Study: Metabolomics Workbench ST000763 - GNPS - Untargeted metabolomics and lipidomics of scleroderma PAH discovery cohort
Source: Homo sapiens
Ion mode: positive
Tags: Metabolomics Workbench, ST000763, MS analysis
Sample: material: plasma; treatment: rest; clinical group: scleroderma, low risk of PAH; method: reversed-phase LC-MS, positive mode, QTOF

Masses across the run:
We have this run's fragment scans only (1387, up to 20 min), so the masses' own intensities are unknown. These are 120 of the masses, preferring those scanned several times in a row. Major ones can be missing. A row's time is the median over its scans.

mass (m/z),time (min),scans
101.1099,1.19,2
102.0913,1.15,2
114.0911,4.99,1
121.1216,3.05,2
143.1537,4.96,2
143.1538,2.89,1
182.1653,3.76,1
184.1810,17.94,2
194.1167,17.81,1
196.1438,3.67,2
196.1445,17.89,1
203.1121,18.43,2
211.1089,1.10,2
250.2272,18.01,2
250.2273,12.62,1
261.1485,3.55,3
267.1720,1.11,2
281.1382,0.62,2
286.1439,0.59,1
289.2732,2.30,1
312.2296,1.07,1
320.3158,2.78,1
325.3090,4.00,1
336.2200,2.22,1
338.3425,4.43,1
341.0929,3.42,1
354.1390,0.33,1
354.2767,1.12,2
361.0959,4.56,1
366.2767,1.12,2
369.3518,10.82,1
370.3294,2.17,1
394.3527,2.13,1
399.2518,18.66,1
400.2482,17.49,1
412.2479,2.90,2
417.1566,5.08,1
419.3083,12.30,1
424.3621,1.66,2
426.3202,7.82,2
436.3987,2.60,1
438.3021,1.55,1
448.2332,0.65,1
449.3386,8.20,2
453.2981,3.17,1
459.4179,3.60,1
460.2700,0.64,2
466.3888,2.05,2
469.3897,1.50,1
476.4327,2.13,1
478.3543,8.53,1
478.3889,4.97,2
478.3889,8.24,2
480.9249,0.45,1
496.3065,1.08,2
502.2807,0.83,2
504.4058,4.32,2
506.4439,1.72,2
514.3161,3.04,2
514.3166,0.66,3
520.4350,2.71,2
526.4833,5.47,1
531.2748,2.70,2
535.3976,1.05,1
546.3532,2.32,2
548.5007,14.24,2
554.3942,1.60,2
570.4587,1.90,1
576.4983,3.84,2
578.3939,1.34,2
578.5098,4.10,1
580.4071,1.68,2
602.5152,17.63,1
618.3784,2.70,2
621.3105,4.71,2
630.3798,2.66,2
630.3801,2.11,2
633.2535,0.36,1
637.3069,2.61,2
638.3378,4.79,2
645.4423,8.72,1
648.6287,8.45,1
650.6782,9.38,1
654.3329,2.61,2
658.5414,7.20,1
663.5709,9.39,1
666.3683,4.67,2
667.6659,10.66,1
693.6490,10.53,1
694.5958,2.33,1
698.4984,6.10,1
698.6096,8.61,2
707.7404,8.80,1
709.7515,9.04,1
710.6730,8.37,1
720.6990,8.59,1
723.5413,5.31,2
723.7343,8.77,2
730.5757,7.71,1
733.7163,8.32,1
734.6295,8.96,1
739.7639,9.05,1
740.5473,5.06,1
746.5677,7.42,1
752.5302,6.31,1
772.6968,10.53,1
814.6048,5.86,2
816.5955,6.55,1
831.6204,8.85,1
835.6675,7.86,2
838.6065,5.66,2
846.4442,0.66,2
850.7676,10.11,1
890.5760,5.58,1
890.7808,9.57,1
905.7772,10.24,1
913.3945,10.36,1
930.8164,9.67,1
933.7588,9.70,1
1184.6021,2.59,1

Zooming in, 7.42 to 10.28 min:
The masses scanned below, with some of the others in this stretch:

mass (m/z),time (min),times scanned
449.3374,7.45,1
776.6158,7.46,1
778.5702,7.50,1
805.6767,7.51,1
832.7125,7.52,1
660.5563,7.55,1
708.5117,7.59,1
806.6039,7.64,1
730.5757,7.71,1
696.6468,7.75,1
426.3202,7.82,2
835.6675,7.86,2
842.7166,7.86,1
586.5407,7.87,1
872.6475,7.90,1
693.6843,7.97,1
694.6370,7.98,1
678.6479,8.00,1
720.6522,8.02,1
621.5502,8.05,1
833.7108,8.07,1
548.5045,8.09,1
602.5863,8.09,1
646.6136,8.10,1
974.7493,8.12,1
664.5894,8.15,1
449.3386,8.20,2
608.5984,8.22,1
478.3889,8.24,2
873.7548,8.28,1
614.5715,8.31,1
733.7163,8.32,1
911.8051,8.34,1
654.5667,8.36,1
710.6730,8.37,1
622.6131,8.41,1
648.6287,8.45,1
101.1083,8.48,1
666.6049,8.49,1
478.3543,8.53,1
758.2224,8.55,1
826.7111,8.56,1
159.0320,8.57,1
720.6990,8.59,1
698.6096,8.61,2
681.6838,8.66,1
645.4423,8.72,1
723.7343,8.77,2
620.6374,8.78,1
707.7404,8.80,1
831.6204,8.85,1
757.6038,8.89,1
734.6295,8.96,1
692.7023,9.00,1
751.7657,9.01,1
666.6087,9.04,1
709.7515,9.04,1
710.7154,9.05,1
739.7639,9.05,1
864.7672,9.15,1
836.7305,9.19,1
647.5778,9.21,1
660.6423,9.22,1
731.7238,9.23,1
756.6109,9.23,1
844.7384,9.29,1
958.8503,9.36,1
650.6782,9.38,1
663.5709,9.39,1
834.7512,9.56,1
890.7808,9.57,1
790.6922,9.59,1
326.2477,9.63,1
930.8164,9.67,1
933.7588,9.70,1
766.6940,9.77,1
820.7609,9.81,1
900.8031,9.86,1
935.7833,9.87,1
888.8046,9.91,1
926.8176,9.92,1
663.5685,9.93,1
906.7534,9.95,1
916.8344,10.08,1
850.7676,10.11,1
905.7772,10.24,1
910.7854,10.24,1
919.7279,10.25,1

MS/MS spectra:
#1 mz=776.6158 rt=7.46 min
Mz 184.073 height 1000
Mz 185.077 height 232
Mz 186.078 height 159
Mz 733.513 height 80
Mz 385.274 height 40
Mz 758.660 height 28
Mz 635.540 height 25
[M+H]+ of PC 35:0, C43H86NO8P (rule-based lipid annotation). Sum composition; the individual chains are not resolved.
Assigned peaks:
  184.073 C5H15NO4P+

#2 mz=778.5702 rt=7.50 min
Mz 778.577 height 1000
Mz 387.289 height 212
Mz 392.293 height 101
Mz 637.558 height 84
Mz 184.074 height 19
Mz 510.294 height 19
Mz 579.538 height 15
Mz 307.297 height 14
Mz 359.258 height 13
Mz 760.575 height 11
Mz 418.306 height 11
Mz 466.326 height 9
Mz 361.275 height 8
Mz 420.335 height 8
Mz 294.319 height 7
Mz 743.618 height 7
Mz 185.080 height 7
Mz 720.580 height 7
Ion formula C45H81NO7P+; adduct and structure open. Class: Glycerophospholipids.
Assigned peaks:
  184.074 C5H15NO4P+
  359.258 C23H35O3+
  387.289 C25H39O3+
  418.306 C22H45NO4P+
  637.558 C43H73O3+ loss of C2H8NO4P
  778.577 precursor

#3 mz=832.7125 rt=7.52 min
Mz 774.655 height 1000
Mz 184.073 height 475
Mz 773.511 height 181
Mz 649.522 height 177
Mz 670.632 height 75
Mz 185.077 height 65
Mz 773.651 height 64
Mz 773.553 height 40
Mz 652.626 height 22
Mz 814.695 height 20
C48H99NO7P+; most likely C48H98NO7P as [M+H]+. No structure assigned. Class: Glycerophospholipids.
Assigned peaks:
  184.073 C5H15NO4P+

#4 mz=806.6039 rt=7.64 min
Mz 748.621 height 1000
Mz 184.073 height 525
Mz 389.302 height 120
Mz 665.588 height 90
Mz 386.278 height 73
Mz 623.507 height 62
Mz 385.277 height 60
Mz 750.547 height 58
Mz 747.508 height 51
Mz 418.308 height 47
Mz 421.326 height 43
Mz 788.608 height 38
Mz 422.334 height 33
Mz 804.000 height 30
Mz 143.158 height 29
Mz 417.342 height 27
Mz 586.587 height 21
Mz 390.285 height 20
Best ion formula, uncertain: C47H85NO7P+.

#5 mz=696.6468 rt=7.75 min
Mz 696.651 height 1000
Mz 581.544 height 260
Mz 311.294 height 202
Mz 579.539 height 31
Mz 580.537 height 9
Best ion formula, uncertain: C43H86NO5+.

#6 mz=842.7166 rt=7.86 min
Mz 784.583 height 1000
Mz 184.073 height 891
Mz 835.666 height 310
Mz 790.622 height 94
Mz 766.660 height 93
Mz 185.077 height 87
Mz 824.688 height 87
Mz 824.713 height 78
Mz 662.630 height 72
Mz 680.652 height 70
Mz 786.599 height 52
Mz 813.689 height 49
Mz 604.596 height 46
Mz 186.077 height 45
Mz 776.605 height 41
Best ion formula, uncertain: C49H98N2O6P+. The selected precursor is its M+1 isotope peak.

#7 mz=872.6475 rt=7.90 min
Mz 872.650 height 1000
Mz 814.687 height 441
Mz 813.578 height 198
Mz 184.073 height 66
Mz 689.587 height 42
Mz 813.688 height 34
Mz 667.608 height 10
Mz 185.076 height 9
Ion formula C50H92NNaO7P+; adduct and structure open.

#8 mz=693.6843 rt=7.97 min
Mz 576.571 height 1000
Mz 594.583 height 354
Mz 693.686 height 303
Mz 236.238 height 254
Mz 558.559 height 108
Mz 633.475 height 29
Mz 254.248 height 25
Candidate ion formulas, none certain: C44H89N2O3+ 0.15.

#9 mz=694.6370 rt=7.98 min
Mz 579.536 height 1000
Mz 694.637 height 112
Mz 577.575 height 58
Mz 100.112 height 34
Best ion formula, uncertain: C43H84NO5+.
Assigned peaks:
  579.536 C37H71O4+ loss of C6H13NO
  694.637 precursor

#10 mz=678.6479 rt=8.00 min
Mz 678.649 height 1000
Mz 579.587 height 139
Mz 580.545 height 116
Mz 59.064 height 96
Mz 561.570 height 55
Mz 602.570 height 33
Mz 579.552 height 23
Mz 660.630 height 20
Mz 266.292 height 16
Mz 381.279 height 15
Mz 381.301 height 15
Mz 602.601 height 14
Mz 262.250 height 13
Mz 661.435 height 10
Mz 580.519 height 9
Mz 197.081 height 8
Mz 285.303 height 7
Likely inorganic or metal-containing ion.

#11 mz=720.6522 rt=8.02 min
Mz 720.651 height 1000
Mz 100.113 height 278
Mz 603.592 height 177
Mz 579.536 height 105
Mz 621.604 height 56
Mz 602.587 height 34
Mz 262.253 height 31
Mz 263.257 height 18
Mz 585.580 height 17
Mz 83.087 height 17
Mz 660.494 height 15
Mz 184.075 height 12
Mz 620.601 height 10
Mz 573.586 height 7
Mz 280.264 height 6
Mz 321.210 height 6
C45H86NO5+; most likely C45H85NO5 as [M+H]+. No structure assigned.
Assigned peaks:
  100.113 C6H14N+
  184.075 C12H10NO+
  262.253 C18H32N+
  579.536 C37H71O4+ loss of C8H15NO
  585.580 C37H77O4+ loss of C8H9NO
  602.587 C40H76NO2+ loss of C5H10O3
  720.651 precursor
Candidates for C45H85NO5 [M+H]+, with the chance of each:
  CCCCCCCCC=CCCCCCCCC(=O)OCC(COCCN(CC)CC)OC(=O)CCCCCCCC=CCCCCCCCC: 0.25
  other: 0.75

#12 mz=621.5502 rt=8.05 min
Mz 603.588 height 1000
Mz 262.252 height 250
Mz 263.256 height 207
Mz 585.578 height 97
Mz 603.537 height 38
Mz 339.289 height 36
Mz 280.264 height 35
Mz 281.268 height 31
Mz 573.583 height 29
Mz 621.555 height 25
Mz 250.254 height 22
Best ion formula, uncertain: C39H73O5+. Some main peaks are unassigned, so the spectrum may be mixed.

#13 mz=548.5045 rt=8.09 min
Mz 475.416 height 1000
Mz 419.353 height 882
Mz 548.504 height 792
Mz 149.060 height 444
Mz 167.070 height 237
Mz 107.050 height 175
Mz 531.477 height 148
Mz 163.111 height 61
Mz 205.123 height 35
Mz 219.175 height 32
Likely Irganox 1076, CCCCCCCCCCCCCCCCCCOC(=O)CCc1cc(C(C)(C)C)c(O)c(C(C)(C)C)c1 or a close isomer (C35H62O3, [M+NH4]+).
Assigned peaks:
  107.050 C7H7O+
  149.060 C9H9O2+
  163.111 C11H15O+
  167.070 C9H11O3+
  419.353 C27H47O3+ loss of C8H19N
  475.416 C31H55O3+ loss of C4H11N
  531.477 C35H63O3+ loss of NH3
  548.504 precursor
Candidates for C35H62O3 [M+NH4]+, with the chance of each:
  Irganox 1076, CCCCCCCCCCCCCCCCCCOC(=O)CCc1cc(C(C)(C)C)c(O)c(C(C)(C)C)c1: 0.39
  octadecyl 3-(2,3-ditert-butyl-4-hydroxyphenyl)propanoate, CCCCCCCCCCCCCCCCCCOC(=O)CCc1ccc(O)c(C(C)(C)C)c1C(C)(C)C: 0.03
  other: 0.58

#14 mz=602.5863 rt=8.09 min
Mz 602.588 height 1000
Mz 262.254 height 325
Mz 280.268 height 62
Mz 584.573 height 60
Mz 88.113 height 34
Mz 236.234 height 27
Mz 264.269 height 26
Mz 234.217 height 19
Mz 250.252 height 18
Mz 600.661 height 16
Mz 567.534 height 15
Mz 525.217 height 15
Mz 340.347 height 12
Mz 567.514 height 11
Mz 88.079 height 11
A weak lead: Cer 40:2;O2, C40H77NO3, [M+H-H2O]+. A better scan would help confirm this.
Assigned peaks:
  88.113 C5H14N+
  262.254 C18H32N+
  264.269 C18H34N+
  602.588 precursor

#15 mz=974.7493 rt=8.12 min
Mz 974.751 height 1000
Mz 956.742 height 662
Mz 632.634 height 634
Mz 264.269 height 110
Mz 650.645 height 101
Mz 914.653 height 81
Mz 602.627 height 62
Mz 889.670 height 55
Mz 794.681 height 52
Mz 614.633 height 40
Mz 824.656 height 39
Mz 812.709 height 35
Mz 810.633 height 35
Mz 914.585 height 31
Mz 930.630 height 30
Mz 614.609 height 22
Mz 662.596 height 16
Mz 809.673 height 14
C54H104NO13+; most likely C54H103NO13 as [M+H]+. No structure assigned. Class: Sphingolipids.
Assigned peaks:
  264.269 C18H34N+
  602.627 C41H80NO+
  632.634 C42H82NO2+
  650.645 C42H84NO3+
  810.633 C43H88NO12+ loss of C11H16O
  956.742 C54H102NO12+ loss of H2O
  974.751 precursor

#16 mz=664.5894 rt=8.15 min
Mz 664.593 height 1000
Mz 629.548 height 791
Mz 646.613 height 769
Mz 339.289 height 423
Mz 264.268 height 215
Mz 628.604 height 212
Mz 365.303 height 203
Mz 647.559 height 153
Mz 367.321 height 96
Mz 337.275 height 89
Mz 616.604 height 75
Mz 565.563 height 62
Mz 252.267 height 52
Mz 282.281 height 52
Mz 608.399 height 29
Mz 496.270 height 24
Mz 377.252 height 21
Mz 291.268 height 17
Level 4: C41H78NO5+.
Assigned peaks:
  264.268 C18H34N+
  337.275 C21H37O3+
  339.289 C21H39O3+
  365.303 C23H41O3+
  367.321 C23H43O3+
  629.548 C41H73O4+ loss of H2O + NH3
  647.559 C41H75O5+ loss of NH3
  664.593 precursor

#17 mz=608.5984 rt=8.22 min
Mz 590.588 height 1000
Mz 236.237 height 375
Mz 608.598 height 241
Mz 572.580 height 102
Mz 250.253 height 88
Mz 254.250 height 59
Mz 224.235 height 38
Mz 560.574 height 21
Ion formula C39H78NO3+; adduct and structure open.
Assigned peaks:
  236.237 C16H30N+
  250.253 C17H32N+
  254.250 C16H32NO+
  572.580 C39H74NO+ loss of 2 H2O
  590.588 C39H76NO2+ loss of H2O
  608.598 precursor

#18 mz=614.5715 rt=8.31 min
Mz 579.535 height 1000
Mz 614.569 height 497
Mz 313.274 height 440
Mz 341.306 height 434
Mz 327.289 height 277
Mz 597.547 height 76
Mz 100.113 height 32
[M+NH4]+ of DG 34:0, C37H72O5 (rule-based lipid annotation).
Assigned peaks:
  313.274 C19H37O3+
  327.289 C20H39O3+
  341.306 C21H41O3+
  579.535 C37H71O4+ loss of H2O + NH3
  597.547 C37H73O5+ loss of NH3
  614.569 precursor

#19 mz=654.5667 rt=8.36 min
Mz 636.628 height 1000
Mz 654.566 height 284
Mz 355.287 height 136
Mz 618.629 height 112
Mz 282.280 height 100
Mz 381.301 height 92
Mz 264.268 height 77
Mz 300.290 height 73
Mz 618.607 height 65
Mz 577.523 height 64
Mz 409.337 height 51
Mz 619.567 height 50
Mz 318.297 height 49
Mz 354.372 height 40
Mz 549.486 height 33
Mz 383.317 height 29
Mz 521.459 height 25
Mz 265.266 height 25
Best ion formula, uncertain: C39H76NO6+.

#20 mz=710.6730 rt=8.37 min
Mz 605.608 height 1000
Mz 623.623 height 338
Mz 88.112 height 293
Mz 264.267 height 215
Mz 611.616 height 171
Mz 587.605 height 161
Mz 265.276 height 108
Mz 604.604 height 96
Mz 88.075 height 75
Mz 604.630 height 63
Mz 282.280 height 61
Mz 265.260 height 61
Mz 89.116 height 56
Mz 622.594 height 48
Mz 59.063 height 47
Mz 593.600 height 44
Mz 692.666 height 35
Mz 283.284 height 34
Small ions: 88.112 C5H14N+, 88.075 C4H10NO+.

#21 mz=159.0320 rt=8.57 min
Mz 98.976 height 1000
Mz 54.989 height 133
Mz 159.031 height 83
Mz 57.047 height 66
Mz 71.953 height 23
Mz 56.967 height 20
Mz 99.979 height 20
Likely inorganic or metal-containing ion.

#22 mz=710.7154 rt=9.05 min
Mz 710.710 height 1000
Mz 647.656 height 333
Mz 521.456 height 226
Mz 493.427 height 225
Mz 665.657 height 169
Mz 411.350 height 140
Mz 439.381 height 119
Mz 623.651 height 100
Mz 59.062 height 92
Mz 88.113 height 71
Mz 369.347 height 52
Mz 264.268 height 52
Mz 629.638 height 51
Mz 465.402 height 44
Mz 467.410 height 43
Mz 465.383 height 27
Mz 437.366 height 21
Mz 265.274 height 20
Neutral losses: C2H7N to 665.657. Small ions: 88.113 C5H14N+.

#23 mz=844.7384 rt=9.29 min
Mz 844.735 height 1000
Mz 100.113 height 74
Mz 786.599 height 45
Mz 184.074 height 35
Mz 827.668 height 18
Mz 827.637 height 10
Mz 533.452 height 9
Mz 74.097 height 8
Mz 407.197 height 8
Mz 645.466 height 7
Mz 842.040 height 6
Small ions: 100.113 C6H14N+, 74.097 C4H12N+.

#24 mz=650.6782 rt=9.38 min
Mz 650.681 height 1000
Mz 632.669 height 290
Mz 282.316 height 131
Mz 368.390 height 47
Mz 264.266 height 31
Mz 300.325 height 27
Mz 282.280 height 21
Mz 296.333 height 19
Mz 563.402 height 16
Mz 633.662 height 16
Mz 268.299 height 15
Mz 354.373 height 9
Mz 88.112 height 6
C43H88NO2+; most likely C43H87NO2 as [M+H]+. No structure assigned. Class: Sphingolipids.
Assigned peaks:
  268.299 C18H38N+
  282.280 C18H36NO+
  282.316 C19H40N+
  296.333 C20H42N+
  300.325 C19H42NO+
  368.390 C24H50NO+
  632.669 C43H86NO+ loss of H2O
  650.681 precursor
Candidates for C43H87NO2 [M+H]+, with the chance of each:
  CCCCCCCCCCCCCCCCCCCCCCCC(=O)NC(CC)C(O)CCCCCCCCCCCCCCC (in silico): 0.08
  CCCCCCCCCCCCCCCCCCCCCCCC(=O)NC(C)C(O)CCCCCCCCCCCCCCCC (in silico): 0.07
  other: 0.85

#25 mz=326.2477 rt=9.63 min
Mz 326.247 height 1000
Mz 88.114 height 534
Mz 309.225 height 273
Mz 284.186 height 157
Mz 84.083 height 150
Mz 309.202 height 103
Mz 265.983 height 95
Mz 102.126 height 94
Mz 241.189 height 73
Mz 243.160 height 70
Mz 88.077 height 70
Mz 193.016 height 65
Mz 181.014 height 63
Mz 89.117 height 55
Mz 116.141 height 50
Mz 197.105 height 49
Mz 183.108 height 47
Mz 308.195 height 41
Unknown.

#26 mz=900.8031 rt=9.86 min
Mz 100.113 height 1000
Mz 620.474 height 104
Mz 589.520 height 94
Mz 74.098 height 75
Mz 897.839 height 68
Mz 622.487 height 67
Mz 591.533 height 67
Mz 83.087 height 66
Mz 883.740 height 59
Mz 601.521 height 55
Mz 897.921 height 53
Ion formula C57H106NO6+; adduct and structure open. Class: Glycerolipids.
Assigned peaks:
  589.520 C38H69O4+
  591.533 C38H71O4+
  601.521 C39H69O4+

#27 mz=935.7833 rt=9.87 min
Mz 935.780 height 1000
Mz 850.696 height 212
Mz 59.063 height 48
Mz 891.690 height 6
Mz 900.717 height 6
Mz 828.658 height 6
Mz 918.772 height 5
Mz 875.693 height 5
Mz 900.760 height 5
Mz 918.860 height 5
Best ion formula, uncertain: C59H103N2O6+. Another ion of the same compound would help confirm this.

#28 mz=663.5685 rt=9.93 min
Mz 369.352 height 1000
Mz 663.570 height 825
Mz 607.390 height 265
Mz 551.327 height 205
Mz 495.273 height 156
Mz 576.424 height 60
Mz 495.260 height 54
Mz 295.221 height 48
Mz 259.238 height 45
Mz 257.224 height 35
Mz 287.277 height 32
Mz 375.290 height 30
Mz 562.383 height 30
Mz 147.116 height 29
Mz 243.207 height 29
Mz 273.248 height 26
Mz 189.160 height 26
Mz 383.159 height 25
C45H75O3+; most likely C45H74O3 as [M+H]+. No structure assigned. Class: Steroids and steroid derivatives.
Assigned peaks:
  369.352 C27H45+
  663.570 precursor

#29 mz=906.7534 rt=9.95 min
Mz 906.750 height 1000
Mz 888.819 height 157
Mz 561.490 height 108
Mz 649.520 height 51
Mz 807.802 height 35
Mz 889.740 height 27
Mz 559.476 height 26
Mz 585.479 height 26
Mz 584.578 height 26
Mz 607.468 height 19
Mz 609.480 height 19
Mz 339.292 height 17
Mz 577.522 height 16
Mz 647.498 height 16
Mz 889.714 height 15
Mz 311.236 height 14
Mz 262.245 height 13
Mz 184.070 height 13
Lipid: TG 55:8 (C58H96O6, [M+NH4]+).
Assigned peaks:
  311.236 C22H31O+
  339.292 C24H37N+•
  559.476 C39H61NO+•
  561.490 C36H65O4+
  584.578 C40H74NO+
  585.479 C37H63NO4+•
  649.520 C43H69O4+
  906.750 precursor

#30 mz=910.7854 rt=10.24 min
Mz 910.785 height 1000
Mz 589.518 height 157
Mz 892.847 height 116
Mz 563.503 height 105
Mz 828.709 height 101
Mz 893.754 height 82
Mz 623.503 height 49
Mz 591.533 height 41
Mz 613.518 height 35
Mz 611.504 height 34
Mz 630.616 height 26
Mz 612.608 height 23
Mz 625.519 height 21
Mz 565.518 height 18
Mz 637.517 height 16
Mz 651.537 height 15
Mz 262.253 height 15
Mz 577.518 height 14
Ion formula C58H104NO6+; adduct and structure open.
Assigned peaks:
  262.253 C18H32N+
  563.503 C36H67O4+
  565.518 C36H69O4+
  577.518 C37H69O4+
  589.518 C38H69O4+
  591.533 C38H71O4+
  611.504 C40H67O4+
  612.608 C42H78NO+
  613.518 C40H69O4+
  623.503 C41H67O4+
  625.519 C41H69O4+
  630.616 C42H80NO2+
  637.517 C42H69O4+
  651.537 C43H71O4+
  828.709 C52H94NO6+ loss of C6H10
  910.785 precursor

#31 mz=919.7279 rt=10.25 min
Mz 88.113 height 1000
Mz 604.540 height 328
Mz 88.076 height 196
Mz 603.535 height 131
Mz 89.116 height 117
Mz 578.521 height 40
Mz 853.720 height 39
Small ions: 88.113 C5H14N+, 88.076 C4H10NO+.

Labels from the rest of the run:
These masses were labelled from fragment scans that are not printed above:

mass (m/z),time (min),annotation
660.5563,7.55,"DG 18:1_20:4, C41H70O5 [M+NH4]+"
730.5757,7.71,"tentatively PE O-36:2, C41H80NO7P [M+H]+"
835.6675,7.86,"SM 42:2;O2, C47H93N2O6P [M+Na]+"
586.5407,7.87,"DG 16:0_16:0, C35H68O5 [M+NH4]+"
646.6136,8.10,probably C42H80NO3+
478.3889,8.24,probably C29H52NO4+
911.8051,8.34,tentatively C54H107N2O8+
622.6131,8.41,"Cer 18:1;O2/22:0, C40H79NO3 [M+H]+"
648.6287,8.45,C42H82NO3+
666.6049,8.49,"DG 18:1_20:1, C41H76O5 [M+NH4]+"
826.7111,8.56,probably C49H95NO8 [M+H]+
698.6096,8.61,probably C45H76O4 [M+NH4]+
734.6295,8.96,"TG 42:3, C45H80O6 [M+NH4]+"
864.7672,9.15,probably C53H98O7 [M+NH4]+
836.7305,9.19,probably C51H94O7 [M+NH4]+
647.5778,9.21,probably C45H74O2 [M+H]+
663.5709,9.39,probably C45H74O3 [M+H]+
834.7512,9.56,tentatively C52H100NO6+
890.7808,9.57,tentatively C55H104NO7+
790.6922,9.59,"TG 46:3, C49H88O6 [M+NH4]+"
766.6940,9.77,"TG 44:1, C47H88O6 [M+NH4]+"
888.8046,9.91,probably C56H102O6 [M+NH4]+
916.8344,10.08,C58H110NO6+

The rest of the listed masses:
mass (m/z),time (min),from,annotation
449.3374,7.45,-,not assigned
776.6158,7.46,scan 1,"PC 35:0, C43H86NO8P [M+H]+"
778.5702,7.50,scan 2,C45H81NO7P+
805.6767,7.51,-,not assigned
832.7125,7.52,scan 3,probably C48H98NO7P [M+H]+
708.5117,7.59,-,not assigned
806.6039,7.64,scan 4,tentatively C47H85NO7P+
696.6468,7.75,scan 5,tentatively C43H86NO5+
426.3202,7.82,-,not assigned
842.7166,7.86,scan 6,perhaps an isotope peak of C49H98N2O6P+
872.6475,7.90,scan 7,probably C50H92NNaO7P+
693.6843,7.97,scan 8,not assigned
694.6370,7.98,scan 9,tentatively C43H84NO5+
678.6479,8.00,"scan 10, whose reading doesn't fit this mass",not assigned
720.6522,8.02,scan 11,probably C45H85NO5 [M+H]+
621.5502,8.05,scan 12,tentatively C39H73O5+ (the spectrum may be mixed)
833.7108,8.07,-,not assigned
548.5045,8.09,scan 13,"likely Irganox 1076 or an isomer, C35H62O3 [M+NH4]+, usually a lab contaminant"
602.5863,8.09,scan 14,"tentatively Cer 40:2;O2, C40H77NO3 [M+H-H2O]+"
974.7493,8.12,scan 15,probably C54H103NO13 [M+H]+
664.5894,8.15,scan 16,C41H78NO5+
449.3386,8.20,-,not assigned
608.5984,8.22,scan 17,C39H78NO3+
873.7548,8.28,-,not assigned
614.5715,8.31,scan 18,"DG 34:0, C37H72O5 [M+NH4]+"
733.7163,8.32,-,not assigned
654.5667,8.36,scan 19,tentatively C39H76NO6+
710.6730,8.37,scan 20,not assigned
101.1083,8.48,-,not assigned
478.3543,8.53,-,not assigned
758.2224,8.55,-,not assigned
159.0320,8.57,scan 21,probably an inorganic or metal-containing ion
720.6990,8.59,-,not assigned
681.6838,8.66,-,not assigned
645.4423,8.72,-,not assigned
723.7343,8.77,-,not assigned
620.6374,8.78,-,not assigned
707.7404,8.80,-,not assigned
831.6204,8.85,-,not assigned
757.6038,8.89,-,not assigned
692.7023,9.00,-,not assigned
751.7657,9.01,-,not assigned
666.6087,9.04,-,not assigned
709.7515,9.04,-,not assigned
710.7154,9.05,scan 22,not assigned
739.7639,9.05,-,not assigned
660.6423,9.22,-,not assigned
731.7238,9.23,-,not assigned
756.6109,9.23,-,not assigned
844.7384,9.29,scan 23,not assigned
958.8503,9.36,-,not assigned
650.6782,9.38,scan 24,probably C43H87NO2 [M+H]+
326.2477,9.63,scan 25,not assigned
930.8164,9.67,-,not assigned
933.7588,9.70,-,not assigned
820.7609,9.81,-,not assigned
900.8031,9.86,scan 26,C57H106NO6+
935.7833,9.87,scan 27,tentatively C59H103N2O6+
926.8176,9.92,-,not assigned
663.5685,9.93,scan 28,probably C45H74O3 [M+H]+
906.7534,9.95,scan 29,"TG 55:8, C58H96O6 [M+NH4]+"
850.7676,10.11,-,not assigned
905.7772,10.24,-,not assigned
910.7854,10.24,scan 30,C58H104NO6+
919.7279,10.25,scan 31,not assigned